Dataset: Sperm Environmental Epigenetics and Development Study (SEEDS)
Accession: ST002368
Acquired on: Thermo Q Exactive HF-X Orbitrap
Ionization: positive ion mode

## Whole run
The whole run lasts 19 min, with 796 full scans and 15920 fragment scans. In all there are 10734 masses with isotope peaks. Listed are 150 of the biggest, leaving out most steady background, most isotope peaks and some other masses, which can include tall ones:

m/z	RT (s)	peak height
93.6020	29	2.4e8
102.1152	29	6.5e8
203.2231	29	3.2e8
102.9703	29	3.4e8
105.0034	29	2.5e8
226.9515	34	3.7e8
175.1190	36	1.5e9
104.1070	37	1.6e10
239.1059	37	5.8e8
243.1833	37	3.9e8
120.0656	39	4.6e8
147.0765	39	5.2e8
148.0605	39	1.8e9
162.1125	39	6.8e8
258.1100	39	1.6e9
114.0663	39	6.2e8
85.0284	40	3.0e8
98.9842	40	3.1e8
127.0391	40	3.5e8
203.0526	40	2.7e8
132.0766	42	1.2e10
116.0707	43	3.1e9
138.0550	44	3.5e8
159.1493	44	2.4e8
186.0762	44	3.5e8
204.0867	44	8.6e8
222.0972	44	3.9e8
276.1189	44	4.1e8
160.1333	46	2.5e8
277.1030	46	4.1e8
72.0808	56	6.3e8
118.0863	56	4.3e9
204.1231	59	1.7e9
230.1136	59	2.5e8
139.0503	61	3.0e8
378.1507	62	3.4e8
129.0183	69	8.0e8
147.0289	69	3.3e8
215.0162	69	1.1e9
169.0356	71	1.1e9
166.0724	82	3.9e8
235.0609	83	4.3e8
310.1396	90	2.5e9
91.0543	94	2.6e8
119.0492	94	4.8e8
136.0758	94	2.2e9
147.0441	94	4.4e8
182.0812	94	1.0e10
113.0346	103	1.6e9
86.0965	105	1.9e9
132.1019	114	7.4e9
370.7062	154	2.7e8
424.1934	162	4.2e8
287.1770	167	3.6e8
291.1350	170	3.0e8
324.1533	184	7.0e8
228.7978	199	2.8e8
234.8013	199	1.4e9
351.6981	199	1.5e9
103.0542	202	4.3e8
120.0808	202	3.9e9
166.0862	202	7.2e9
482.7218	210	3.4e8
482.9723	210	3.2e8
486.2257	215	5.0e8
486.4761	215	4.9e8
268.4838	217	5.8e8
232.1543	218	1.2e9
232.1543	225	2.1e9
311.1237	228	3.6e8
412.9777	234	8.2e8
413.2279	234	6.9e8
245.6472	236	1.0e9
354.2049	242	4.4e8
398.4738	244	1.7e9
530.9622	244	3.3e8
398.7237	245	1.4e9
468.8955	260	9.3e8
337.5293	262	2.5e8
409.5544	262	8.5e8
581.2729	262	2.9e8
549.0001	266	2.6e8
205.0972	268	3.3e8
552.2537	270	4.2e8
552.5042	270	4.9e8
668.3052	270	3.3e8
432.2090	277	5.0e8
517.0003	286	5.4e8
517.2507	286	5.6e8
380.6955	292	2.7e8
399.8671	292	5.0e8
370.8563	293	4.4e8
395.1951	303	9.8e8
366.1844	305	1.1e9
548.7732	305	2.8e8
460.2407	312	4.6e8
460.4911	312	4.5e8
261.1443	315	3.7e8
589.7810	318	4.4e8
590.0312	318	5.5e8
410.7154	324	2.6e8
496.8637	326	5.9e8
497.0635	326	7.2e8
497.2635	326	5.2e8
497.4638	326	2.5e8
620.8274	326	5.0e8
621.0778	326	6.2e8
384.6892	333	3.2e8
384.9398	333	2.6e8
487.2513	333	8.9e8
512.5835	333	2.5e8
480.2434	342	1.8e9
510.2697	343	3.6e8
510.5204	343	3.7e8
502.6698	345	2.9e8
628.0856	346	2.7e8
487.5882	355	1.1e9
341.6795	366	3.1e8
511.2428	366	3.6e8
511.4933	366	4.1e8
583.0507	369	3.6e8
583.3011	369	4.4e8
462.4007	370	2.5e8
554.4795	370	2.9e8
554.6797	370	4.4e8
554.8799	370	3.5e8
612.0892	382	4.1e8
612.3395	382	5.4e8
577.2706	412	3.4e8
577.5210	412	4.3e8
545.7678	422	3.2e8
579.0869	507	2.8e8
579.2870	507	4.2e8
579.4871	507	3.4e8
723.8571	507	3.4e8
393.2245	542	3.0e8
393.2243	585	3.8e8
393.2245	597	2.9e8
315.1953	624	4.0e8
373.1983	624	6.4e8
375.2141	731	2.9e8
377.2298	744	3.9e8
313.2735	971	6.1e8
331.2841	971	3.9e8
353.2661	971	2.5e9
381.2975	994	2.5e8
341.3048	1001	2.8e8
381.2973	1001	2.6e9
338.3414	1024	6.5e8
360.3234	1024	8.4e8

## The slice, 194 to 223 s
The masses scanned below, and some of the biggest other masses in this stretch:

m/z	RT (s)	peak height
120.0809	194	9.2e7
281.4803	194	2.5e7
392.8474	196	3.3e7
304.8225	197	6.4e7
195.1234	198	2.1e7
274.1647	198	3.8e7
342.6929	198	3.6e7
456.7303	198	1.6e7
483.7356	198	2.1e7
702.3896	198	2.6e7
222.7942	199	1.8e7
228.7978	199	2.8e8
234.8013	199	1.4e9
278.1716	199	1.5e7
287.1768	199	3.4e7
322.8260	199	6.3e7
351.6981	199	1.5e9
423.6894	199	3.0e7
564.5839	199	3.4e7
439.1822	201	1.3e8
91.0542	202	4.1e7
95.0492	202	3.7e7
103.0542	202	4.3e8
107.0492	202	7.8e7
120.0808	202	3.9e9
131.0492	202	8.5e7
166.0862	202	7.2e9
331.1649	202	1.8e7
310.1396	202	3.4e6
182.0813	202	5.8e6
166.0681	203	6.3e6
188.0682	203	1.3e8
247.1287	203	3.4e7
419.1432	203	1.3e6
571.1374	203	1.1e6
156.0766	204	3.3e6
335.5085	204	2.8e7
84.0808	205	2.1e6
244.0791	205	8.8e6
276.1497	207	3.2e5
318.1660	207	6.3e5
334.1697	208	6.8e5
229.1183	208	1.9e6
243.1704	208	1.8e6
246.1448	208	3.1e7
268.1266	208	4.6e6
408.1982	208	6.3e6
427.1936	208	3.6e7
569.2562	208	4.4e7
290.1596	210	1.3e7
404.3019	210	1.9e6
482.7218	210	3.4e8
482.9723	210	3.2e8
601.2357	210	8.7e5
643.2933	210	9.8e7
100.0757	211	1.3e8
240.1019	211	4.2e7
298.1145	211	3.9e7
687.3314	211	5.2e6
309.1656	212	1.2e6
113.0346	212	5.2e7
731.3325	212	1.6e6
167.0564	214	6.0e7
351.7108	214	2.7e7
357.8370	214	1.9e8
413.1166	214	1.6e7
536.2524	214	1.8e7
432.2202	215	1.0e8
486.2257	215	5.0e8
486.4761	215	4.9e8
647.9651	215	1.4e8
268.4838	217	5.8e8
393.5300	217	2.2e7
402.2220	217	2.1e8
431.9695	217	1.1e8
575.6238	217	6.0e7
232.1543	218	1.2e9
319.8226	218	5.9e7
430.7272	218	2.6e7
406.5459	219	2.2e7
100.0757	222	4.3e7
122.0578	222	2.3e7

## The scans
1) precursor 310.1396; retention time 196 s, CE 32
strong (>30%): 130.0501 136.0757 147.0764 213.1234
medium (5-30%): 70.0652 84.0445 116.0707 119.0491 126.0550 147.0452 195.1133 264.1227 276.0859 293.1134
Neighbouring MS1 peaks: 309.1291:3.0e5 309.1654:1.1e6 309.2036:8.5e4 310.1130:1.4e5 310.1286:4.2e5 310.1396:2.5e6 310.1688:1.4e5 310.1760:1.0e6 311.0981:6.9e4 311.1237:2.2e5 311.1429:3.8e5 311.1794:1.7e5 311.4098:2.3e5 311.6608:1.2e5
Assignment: Composition C14H20N3O5+; not identified further. Class: Carboxylic acids and derivatives.
Peak assignments:
- 293.1134 = C14H17N2O5+ loss of NH3
- 213.1234 = C10H17N2O3+ loss of C4H3NO2
- 195.1133 = C10H15N2O2+
- 147.0764 = C5H11N2O3+
- 147.0452 = C9H7O2+
- 136.0757 = C8H10NO+
- 130.0501 = C5H8NO3+
- 126.0550 = C6H8NO2+
- 119.0491 = C8H7O+
- 116.0707 = C5H10NO2+
- 84.0445 = C4H6NO+
- 70.0652 = C4H8N+

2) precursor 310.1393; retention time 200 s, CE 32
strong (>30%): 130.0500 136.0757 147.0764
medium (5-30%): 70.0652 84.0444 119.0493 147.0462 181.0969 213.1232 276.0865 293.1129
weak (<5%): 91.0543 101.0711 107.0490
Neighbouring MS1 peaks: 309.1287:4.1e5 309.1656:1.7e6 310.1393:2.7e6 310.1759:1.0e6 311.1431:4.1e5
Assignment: Composition C14H20N3O5+; not identified further. Class: Carboxylic acids and derivatives.
Peak assignments:
- 293.1129 = C14H17N2O5+ loss of NH3
- 213.1232 = C10H17N2O3+ loss of C4H3NO2
- 181.0969 = C9H13N2O2+
- 147.0764 = C5H11N2O3+
- 136.0757 = C8H10NO+
- 130.0500 = C5H8NO3+
- 119.0493 = C8H7O+
- 84.0444 = C4H6NO+
- 70.0652 = C4H8N+

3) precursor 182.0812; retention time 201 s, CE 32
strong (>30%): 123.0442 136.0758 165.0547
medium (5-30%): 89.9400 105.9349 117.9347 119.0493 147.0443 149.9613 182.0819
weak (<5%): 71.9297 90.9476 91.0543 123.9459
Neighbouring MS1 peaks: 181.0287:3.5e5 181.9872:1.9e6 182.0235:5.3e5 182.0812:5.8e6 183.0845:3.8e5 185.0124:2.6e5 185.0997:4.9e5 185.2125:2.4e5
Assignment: C9H11NO3, seen as [M+H]+; assigned to Tyrosine, NC(Cc1ccc(O)cc1)C(=O)O.
Peak assignments:
- 182.0819 = C9H12NO3+ (precursor)
- 165.0547 = C9H9O3+ loss of NH3
- 147.0443 = C9H7O2+ loss of H2O + NH3
- 136.0758 = C8H10NO+ tyrosine immonium
- 123.0442 = C7H7O2+ loss of C2H5NO
- 119.0493 = C8H7O+ loss of CH5NO2
- 91.0543 = C7H7+ benzyl/tropylium
Candidates for C9H11NO3 [M+H]+, with the chance of each:
- 1.00 Tyrosine, NC(Cc1ccc(O)cc1)C(=O)O
- 0.00 something else

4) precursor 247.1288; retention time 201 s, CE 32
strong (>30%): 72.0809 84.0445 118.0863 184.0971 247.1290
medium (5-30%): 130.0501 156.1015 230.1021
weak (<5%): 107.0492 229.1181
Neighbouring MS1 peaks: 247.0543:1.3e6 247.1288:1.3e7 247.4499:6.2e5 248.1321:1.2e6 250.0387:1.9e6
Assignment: Composition C10H19N2O5+; not identified further. Class: Carboxylic acids and derivatives.
Peak assignments:
- 247.1290 = C10H19N2O5+ (precursor)
- 230.1021 = C10H16NO5+ loss of NH3
- 184.0971 = C9H14NO3+ loss of CH5NO2
- 156.1015 = C8H14NO2+ loss of C2H5NO3
- 130.0501 = C5H8NO3+
- 118.0863 = C5H12NO2+
- 84.0445 = C4H6NO+
- 72.0809 = C4H10N+

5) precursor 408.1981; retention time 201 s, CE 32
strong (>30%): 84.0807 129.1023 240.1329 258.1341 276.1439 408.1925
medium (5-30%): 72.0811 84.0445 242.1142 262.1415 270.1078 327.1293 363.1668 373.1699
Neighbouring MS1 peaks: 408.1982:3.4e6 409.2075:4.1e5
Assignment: Neutral losses: C6H10O4 to 262.1415. Fragments with one fitting formula: 129.1023 C6H13N2O+, 84.0807 C5H10N+, 84.0445 C4H6NO+, 72.0811 C4H10N+. Commonly read as 84.0807 (lysine or pipecolate immonium), 84.0445 (glutamate or glutamine fragment), though other structures fit.

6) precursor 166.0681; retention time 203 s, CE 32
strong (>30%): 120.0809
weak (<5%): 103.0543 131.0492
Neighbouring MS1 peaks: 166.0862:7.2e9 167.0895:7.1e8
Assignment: Composition C9H12NS+; not identified further.
Peak assignments:
- 120.0809 = C8H10N+ loss of CH2S

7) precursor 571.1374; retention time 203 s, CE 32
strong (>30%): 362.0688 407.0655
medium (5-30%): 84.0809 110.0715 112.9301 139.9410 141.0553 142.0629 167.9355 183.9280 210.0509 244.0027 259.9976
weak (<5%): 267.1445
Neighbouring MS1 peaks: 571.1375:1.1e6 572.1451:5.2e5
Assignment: Fragments with one fitting formula: 141.0553 C7H9O3+, 110.0715 C5H8N3+, 84.0809 C5H10N+.

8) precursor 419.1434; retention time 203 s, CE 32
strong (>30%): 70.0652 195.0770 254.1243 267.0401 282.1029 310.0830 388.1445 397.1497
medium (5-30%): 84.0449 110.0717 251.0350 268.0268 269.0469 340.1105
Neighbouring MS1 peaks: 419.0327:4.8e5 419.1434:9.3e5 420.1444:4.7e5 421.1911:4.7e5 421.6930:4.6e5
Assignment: Fragments with one fitting formula: 110.0717 C5H8N3+, 84.0449 C4H6NO+, 70.0652 C4H8N+. Commonly read as 110.0717 (histidine immonium), 84.0449 (glutamate or glutamine fragment), 70.0652 (proline immonium), though other structures fit.

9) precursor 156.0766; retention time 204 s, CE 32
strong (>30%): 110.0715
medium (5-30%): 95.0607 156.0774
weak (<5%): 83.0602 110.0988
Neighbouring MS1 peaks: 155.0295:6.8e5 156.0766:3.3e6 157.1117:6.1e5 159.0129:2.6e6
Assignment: C6H9N3O2, seen as [M+H]+; assigned to histidine, NC(Cc1c[nH]cn1)C(=O)O. Class: Carboxylic acids and derivatives.
Peak assignments:
- 156.0774 = C6H10N3O2+ (precursor)
- 110.0715 = C5H8N3+ histidine immonium
- 95.0607 = C5H7N2+ loss of CH3NO2
Candidates for C6H9N3O2 [M+H]+, with the chance of each:
- 0.90 histidine, NC(Cc1c[nH]cn1)C(=O)O
- 0.10 something else

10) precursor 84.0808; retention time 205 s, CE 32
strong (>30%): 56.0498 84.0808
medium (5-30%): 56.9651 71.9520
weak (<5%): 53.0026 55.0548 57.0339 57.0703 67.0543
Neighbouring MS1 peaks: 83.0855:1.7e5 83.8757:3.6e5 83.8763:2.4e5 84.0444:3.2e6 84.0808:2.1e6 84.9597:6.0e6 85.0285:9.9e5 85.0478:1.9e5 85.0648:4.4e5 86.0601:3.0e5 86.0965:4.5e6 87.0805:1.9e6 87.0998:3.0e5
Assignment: Composition C5H10N+; not identified further. May be an in-source fragment.
Peak assignments:
- 84.0808 = C5H10N+ (precursor)
- 67.0543 = C5H7+ loss of NH3
- 56.0498 = C3H6N+ loss of C2H4
- 55.0548 = C4H7+ loss of CH3N

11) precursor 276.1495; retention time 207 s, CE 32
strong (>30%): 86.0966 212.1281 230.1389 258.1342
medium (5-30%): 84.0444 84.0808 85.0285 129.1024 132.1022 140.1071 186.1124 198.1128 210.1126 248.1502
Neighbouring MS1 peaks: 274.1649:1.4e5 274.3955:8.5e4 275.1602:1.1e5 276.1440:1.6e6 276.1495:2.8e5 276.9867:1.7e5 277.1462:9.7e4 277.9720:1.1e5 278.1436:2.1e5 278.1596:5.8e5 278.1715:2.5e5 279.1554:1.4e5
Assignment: Fragments with one fitting formula: 132.1022 C6H14NO2+, 129.1024 C6H13N2O+, 86.0966 C5H12N+, 84.0808 C5H10N+. Commonly read as 86.0966 (leucine or isoleucine immonium), 84.0808 (lysine or pipecolate immonium), though other structures fit. The spectrum may be mixed.

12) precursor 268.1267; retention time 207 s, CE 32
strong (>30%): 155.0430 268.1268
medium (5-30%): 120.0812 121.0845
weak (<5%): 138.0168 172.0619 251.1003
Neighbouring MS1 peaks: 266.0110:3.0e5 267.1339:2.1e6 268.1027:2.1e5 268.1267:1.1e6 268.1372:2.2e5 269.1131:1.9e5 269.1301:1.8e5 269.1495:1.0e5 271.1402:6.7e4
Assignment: Likely formula C10H19N3O4 ([M+Na]+, ion C10H19N3NaO4+). Class: Carboxylic acids and derivatives.
Peak assignments:
- 268.1268 = C10H19N3NaO4+ (precursor)
- 155.0430 = C4H8N2NaO3+
- 138.0168 = C4H5NNaO3+
- 120.0812 = C8H10N+

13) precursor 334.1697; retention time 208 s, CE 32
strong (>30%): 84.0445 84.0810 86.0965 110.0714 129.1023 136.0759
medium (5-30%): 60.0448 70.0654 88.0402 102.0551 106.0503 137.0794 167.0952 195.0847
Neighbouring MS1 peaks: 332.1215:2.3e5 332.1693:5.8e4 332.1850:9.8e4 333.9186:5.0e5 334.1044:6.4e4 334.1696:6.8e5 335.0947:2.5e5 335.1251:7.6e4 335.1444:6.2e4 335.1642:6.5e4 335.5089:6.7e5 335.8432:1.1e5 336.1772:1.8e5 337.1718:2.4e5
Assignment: Fragments with one fitting formula: 136.0759 C8H10NO+, 129.1023 C6H13N2O+, 110.0714 C5H8N3+, 106.0503 C3H8NO3+, 102.0551 C4H8NO2+, 86.0965 C5H12N+, 84.0810 C5H10N+, 84.0445 C4H6NO+, 70.0654 C4H8N+, 60.0448 C2H6NO+. Commonly read as 136.0759 (tyrosine immonium), 110.0714 (histidine immonium), 86.0965 (leucine or isoleucine immonium), though other structures fit.

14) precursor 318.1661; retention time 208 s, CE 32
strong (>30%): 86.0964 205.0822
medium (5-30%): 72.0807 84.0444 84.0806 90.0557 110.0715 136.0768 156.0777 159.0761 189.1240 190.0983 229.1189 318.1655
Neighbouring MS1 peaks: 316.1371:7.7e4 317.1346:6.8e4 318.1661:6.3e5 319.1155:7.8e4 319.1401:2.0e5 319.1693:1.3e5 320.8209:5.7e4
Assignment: Likely formula C13H23N3O6 ([M+H]+, ion C13H24N3O6+). Class: Carboxylic acids and derivatives.
Peak assignments:
- 318.1655 = C13H24N3O6+ (precursor)
- 229.1189 = C10H17N2O4+ loss of C3H7NO2
- 205.0822 = C7H13N2O5+
- 190.0983 = C10H12N3O+
- 189.1240 = C8H17N2O3+
- 159.0761 = C6H11N2O3+
- 156.0777 = C6H10N3O2+
- 136.0768 = C8H10NO+
- 110.0715 = C5H8N3+
- 90.0557 = C3H8NO2+
- 86.0964 = C5H12N+
- 84.0806 = C5H10N+
- 84.0444 = C4H6NO+
- 72.0807 = C4H10N+
Candidates for C13H23N3O6 [M+H]+, with the chance of each:
- 0.07 Leu-Asp-Ala, CC(C)CC(N)C(=O)NC(CC(=O)O)C(=O)NC(C)C(=O)O
- 0.07 Ile-Asp-Ala, CCC(C)C(N)C(=O)NC(CC(=O)O)C(=O)NC(C)C(=O)O
- 0.86 something else

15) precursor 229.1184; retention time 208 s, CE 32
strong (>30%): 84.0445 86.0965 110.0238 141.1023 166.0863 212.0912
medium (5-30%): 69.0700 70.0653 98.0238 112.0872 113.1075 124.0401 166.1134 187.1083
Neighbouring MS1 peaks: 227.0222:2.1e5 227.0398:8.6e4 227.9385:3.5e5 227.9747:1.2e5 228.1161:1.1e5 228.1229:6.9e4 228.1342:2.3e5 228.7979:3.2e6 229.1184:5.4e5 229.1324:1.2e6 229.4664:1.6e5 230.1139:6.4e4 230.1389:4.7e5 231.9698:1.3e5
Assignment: Composition C10H17N2O4+; not identified further. Class: Carboxylic acids and derivatives.
Peak assignments:
- 212.0912 = C10H14NO4+ loss of NH3
- 187.1083 = C8H15N2O3+ loss of C2H2O
- 166.0863 = C9H12NO2+ loss of CH5NO2
- 141.1023 = C7H13N2O+ loss of C3H4O3
- 124.0401 = C6H6NO2+
- 113.1075 = C6H13N2+
- 110.0238 = C5H4NO2+
- 98.0238 = C4H4NO2+
- 86.0965 = C5H12N+
- 84.0445 = C4H6NO+
- 70.0653 = C4H8N+
- 69.0700 = C5H9+
Candidates for C10H18N2O5 [M+H-H2O]+, with the chance of each:
- 0.25 Asp-Ile, CCC(C)C(NC(=O)C(N)CC(=O)O)C(=O)O
- 0.03 aspartylleucine, CC(C)CC(NC(=O)C(N)CC(=O)O)C(=O)O
- 0.72 something else

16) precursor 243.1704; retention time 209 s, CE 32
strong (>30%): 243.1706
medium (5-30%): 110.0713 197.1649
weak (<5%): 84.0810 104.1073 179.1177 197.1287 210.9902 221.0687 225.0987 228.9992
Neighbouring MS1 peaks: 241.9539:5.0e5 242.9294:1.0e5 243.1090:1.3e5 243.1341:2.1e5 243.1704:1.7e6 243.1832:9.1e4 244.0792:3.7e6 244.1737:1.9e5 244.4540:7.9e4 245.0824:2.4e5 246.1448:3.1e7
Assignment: Composition C12H23N2O3+; not identified further.
Peak assignments:
- 243.1706 = C12H23N2O3+ (precursor)
- 197.1649 = C11H21N2O+ loss of CH2O2
- 197.1287 = C10H17N2O2+ loss of C2H6O
- 179.1177 = C10H15N2O+
- 104.1073 = C5H14NO+
- 84.0810 = C5H10N+

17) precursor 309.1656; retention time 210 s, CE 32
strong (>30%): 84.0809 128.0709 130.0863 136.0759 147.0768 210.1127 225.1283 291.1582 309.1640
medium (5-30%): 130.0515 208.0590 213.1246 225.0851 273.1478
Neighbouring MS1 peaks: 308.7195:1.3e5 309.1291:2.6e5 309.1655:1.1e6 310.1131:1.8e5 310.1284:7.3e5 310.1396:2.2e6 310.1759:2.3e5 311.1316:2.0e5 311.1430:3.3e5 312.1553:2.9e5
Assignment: Fragments with one fitting formula: 147.0768 C5H11N2O3+, 130.0863 C6H12NO2+, 128.0709 C6H10NO2+, 84.0809 C5H10N+. Commonly read as 84.0809 (lysine or pipecolate immonium), though other structures fit.

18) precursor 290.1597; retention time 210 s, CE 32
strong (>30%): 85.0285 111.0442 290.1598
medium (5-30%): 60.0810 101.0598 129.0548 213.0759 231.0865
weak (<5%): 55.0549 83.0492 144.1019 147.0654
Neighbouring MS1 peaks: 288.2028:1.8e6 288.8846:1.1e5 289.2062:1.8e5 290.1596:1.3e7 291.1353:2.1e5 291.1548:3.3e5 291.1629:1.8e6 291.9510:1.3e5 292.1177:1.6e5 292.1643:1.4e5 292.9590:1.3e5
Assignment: C13H23NO6, seen as [M+H]+: CAR 6:1;O2. Only the carbons, unsaturation and extra oxygens of the chain are known. Belongs to acylcarnitine.
Peak assignments:
- 290.1598 = C13H24NO6+ (precursor)
- 231.0865 = C10H15O6+ loss of C3H9N
- 213.0759 = C10H13O5+
- 144.1019 = C7H14NO2+
- 129.0548 = C6H9O3+
- 111.0442 = C6H7O2+
- 101.0598 = C5H9O2+
- 85.0285 = C4H5O2+
- 83.0492 = C5H7O+
- 60.0810 = C3H10N+
- 55.0549 = C4H7+

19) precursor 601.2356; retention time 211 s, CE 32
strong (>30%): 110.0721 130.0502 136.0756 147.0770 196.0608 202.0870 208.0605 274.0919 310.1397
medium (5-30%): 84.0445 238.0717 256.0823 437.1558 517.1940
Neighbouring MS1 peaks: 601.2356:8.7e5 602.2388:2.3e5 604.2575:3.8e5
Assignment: Fragments with one fitting formula: 147.0770 C5H11N2O3+, 136.0756 C8H10NO+, 130.0502 C5H8NO3+, 84.0445 C4H6NO+. Commonly read as 136.0756 (tyrosine immonium), 84.0445 (glutamate or glutamine fragment), though other structures fit. Tentative formulas, best first: C25H37N4O13+, score 0.38.

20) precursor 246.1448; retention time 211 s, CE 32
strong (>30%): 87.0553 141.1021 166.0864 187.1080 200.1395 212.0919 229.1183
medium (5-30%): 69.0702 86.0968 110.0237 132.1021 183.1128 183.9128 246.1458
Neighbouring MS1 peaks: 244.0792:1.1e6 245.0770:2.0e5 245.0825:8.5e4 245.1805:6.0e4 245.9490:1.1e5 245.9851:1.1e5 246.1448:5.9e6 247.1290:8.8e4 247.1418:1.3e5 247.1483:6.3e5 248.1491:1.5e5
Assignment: Appears at about the same time as scan 12, and together they fit one molecule, C10H19N3O4, as [M+Na]+ there and [M+H]+ here. So this ion is probably C10H20N3O4+.
Peak assignments:
- 246.1458 = C10H20N3O4+ (precursor)
- 229.1183 = C10H17N2O4+ loss of NH3
- 200.1395 = C9H18N3O2+ loss of CH2O2
- 187.1080 = C8H15N2O3+ loss of C2H5NO
- 183.1128 = C9H15N2O2+ loss of CH5NO2
- 166.0864 = C9H12NO2+
- 141.1021 = C7H13N2O+
- 132.1021 = C6H14NO2+
- 110.0237 = C5H4NO2+
- 87.0553 = C3H7N2O+
- 86.0968 = C5H12N+
- 69.0702 = C5H9+
Candidates for C10H19N3O4 [M+H]+, with the chance of each:
- 0.18 Asparaginyl-Isoleucine, CCC(C)C(NC(=O)C(N)CC(N)=O)C(=O)O
- 0.04 Asn-Leu, CC(C)CC(NC(=O)C(N)CC(N)=O)C(=O)O
- 0.78 something else

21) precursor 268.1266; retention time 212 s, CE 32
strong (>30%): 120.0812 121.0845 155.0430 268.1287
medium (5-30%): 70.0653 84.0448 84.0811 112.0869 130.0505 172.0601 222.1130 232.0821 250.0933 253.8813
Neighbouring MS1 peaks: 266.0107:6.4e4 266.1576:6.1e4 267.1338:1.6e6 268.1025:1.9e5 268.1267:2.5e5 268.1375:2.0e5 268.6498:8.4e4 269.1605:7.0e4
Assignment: Fragments with one fitting formula: 130.0505 C5H8NO3+, 112.0869 C5H10N3+, 84.0811 C5H10N+, 84.0448 C4H6NO+, 70.0653 C4H8N+. Tentative formulas, best first: C10H19N3NaO4+, score 0.22. The spectrum may be mixed.

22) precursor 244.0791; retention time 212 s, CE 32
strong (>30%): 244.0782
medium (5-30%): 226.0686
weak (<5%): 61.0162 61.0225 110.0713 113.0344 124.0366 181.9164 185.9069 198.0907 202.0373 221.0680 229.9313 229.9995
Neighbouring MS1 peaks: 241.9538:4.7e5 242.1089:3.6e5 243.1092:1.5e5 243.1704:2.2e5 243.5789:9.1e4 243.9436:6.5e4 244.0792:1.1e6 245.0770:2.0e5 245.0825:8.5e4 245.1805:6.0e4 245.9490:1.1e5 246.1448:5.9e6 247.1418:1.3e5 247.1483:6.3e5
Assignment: Likely formula C8H15NO6 ([M+Na]+, ion C8H15NNaO6+).

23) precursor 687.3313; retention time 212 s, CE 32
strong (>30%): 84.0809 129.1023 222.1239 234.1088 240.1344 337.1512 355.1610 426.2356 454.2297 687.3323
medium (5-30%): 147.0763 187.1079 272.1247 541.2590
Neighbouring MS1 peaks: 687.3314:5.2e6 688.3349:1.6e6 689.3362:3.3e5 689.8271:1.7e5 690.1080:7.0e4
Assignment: Composition C28H47N8O12+; not identified further.
Peak assignments:
- 687.3323 = C28H47N8O12+ (precursor)
- 541.2590 = C18H37N8O11+
- 426.2356 = C19H32N5O6+
- 272.1247 = C11H18N3O5+
- 240.1344 = C11H18N3O3+
- 234.1088 = C8H16N3O5+
- 222.1239 = C11H16N3O2+
- 187.1079 = C8H15N2O3+
- 147.0763 = C5H11N2O3+
- 129.1023 = C6H13N2O+
- 84.0809 = C5H10N+

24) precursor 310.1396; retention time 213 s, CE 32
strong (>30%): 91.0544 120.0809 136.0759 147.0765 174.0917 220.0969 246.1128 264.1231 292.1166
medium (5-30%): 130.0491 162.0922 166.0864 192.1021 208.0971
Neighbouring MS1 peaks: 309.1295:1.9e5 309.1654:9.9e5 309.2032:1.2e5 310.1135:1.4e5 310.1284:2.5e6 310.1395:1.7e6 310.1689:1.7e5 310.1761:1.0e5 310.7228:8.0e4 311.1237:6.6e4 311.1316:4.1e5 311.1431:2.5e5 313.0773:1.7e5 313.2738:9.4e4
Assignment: Likely formula C14H19N3O5 ([M+H]+, ion C14H20N3O5+). The spectrum may be mixed.
Peak assignments:
- 220.0969 = C12H14NO3+ loss of C2H6N2O2
- 208.0971 = C11H14NO3+
- 192.1021 = C11H14NO2+
- 174.0917 = C11H12NO+
- 166.0864 = C9H12NO2+
- 162.0922 = C10H12NO+
- 147.0765 = C5H11N2O3+
- 136.0759 = C8H10NO+
- 130.0491 = C5H8NO3+
- 120.0809 = C8H10N+
- 91.0544 = C7H7+
Candidates for C14H19N3O5 [M+H]+, with the chance of each:
- 0.49 tyrosylglutamine, NC(=O)CCC(NC(=O)C(N)Cc1ccc(O)cc1)C(=O)O
- 0.51 something else

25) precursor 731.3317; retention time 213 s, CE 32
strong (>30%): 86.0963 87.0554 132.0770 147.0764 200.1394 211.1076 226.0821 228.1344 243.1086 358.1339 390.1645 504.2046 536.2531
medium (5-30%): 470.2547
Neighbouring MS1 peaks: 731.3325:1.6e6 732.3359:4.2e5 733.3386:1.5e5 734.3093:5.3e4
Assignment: Fragments with one fitting formula: 147.0764 C5H11N2O3+, 87.0554 C3H7N2O+, 86.0963 C5H12N+. Tentative formulas, best first: C36H51N4O10S+, score 0.12.

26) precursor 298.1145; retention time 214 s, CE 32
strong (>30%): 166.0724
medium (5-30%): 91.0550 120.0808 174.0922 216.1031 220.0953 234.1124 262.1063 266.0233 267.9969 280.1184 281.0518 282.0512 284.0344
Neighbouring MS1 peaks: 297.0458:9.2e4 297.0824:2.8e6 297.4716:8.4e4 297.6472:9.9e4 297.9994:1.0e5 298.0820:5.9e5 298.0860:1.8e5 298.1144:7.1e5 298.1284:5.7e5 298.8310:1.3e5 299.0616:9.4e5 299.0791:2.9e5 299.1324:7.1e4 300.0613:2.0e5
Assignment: Best ion formula, uncertain: C11H16N5O5+. The spectrum may be mixed.

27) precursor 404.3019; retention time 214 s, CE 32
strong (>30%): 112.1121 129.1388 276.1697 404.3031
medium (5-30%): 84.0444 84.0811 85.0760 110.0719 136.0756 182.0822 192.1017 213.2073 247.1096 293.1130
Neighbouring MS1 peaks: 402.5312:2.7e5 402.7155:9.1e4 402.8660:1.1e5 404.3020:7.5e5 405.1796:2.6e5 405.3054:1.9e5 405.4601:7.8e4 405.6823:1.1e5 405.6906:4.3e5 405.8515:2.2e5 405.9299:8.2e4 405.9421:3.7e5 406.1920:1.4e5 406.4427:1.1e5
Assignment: Fragments with one fitting formula: 136.0756 C8H10NO+, 129.1388 C7H17N2+, 112.1121 C7H14N+, 85.0760 C4H9N2+, 84.0811 C5H10N+, 84.0444 C4H6NO+. Commonly read as 84.0811 (lysine or pipecolate immonium), though other structures fit.

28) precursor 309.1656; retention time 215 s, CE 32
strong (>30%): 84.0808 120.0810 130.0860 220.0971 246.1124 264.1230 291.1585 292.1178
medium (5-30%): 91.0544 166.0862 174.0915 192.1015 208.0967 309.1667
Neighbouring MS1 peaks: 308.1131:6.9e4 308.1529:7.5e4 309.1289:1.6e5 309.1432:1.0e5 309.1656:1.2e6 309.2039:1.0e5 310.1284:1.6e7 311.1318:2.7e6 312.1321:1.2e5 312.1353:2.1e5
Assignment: Likely formula C12H24N2O7 ([M+H]+, ion C12H25N2O7+). A better scan would help confirm this.
Peak assignments:
- 309.1667 = C12H25N2O7+ (precursor)
- 220.0971 = C12H14NO3+
- 208.0967 = C11H14NO3+
- 192.1015 = C11H14NO2+
- 174.0915 = C11H12NO+
- 166.0862 = C9H12NO2+
- 130.0860 = C6H12NO2+
- 120.0810 = C8H10N+
- 91.0544 = C7H7+
- 84.0808 = C5H10N+
Candidates for C12H24N2O7 [M+H]+, with the chance of each:
- 0.20 fructosyl-lysine, NC(CCCCNCC(=O)C(O)C(O)C(O)CO)C(=O)O
- 0.03 NCCCCC(NCC1(O)OC(CO)C(O)C1O)C(=O)O
- 0.77 something else

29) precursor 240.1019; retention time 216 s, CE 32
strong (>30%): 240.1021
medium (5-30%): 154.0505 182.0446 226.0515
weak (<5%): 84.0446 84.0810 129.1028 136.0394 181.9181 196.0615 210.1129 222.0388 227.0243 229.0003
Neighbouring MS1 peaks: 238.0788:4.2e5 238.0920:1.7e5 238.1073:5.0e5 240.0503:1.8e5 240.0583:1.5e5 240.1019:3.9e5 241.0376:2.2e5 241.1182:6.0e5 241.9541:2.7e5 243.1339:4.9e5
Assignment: Fragments with one fitting formula: 129.1028 C6H13N2O+, 84.0810 C5H10N+. Commonly read as 84.0810 (lysine or pipecolate immonium), though other structures fit.

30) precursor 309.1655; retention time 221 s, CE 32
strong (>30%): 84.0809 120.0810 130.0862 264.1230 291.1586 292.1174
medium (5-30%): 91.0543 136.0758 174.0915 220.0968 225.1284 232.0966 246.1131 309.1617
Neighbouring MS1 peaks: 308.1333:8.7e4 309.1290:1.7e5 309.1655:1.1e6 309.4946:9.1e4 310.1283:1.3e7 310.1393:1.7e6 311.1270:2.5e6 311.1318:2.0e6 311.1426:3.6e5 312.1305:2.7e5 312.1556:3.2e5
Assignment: Composition C12H25N2O7+; not identified further. A better scan would help confirm this.

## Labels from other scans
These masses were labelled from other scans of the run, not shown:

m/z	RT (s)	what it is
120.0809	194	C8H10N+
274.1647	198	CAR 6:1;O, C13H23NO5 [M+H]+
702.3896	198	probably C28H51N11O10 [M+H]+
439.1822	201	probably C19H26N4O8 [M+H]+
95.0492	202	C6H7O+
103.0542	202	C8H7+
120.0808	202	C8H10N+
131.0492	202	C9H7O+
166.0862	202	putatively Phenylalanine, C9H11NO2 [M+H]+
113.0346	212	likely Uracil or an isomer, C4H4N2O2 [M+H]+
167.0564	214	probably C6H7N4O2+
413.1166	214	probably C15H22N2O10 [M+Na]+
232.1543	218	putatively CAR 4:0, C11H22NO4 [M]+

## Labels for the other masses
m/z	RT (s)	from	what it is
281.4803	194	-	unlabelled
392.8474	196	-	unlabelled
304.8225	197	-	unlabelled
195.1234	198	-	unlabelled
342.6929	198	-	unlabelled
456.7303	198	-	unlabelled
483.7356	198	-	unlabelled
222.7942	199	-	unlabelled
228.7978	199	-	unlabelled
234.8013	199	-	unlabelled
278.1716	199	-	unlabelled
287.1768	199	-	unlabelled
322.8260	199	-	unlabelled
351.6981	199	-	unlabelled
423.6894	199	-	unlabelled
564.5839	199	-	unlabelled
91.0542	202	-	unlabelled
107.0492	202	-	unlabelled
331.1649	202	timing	probably [2M+H]+ of the molecule that gives 166.0862 (putatively Phenylalanine)
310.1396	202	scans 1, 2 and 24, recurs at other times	probably C14H19N3O5 [M+H]+ (the spectrum may be mixed) (perhaps background, or a peak's tail)
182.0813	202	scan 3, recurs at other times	Tyrosine, C9H11NO3 [M+H]+ (perhaps background, or a peak's tail)
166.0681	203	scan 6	C9H12NS+
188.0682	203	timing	probably [M+Na]+ of the molecule that gives 166.0862 (putatively Phenylalanine)
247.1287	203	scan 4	C10H19N2O5+
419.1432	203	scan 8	unlabelled
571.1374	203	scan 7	unlabelled
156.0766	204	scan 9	histidine, C6H9N3O2 [M+H]+
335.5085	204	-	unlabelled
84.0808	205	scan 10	C5H10N+
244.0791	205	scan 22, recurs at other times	probably C8H15NO6 [M+Na]+ (perhaps background, or a peak's tail)
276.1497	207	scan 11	unlabelled
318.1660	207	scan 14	probably C13H23N3O6 [M+H]+
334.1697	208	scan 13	unlabelled
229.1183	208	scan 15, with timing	probably [M+H-NH3]+ of the molecule that gives 246.1448 (C10H19N3O4)
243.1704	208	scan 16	C12H23N2O3+
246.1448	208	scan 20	probably C10H19N3O4 [M+H]+
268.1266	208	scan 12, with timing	probably [M+Na]+ of the molecule that gives 246.1448 (C10H19N3O4)
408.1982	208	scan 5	unlabelled
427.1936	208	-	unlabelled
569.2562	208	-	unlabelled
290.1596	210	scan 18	putatively CAR 6:1;O2, C13H23NO6 [M+H]+
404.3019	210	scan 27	unlabelled
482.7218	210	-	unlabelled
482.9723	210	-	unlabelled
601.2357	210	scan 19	unlabelled
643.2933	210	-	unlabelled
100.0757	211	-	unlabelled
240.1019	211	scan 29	unlabelled
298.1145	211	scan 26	tentatively C11H16N5O5+ (the spectrum may be mixed)
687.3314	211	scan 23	C28H47N8O12+
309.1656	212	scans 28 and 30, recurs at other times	probably C12H24N2O7 [M+H]+ (perhaps background, or a peak's tail)
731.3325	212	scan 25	unlabelled
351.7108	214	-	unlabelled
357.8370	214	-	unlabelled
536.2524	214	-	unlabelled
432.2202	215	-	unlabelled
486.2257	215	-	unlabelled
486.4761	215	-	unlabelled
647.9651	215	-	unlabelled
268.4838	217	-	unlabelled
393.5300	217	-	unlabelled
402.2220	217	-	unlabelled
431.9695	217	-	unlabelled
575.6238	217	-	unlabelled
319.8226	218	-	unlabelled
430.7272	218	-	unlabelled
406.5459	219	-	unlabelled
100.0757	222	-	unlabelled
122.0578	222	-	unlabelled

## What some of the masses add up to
- At 202 s, 3 masses probably come from one molecule, putatively Phenylalanine (C9H11NO2): 166.0862 [M+H]+, 188.0682 [M+Na]+ and 331.1649 [2M+H]+.
- At 208 s, 3 masses probably come from one molecule, C10H19N3O4: 246.1448 [M+H]+, 268.1266 [M+Na]+ and 229.1183 [M+H-NH3]+.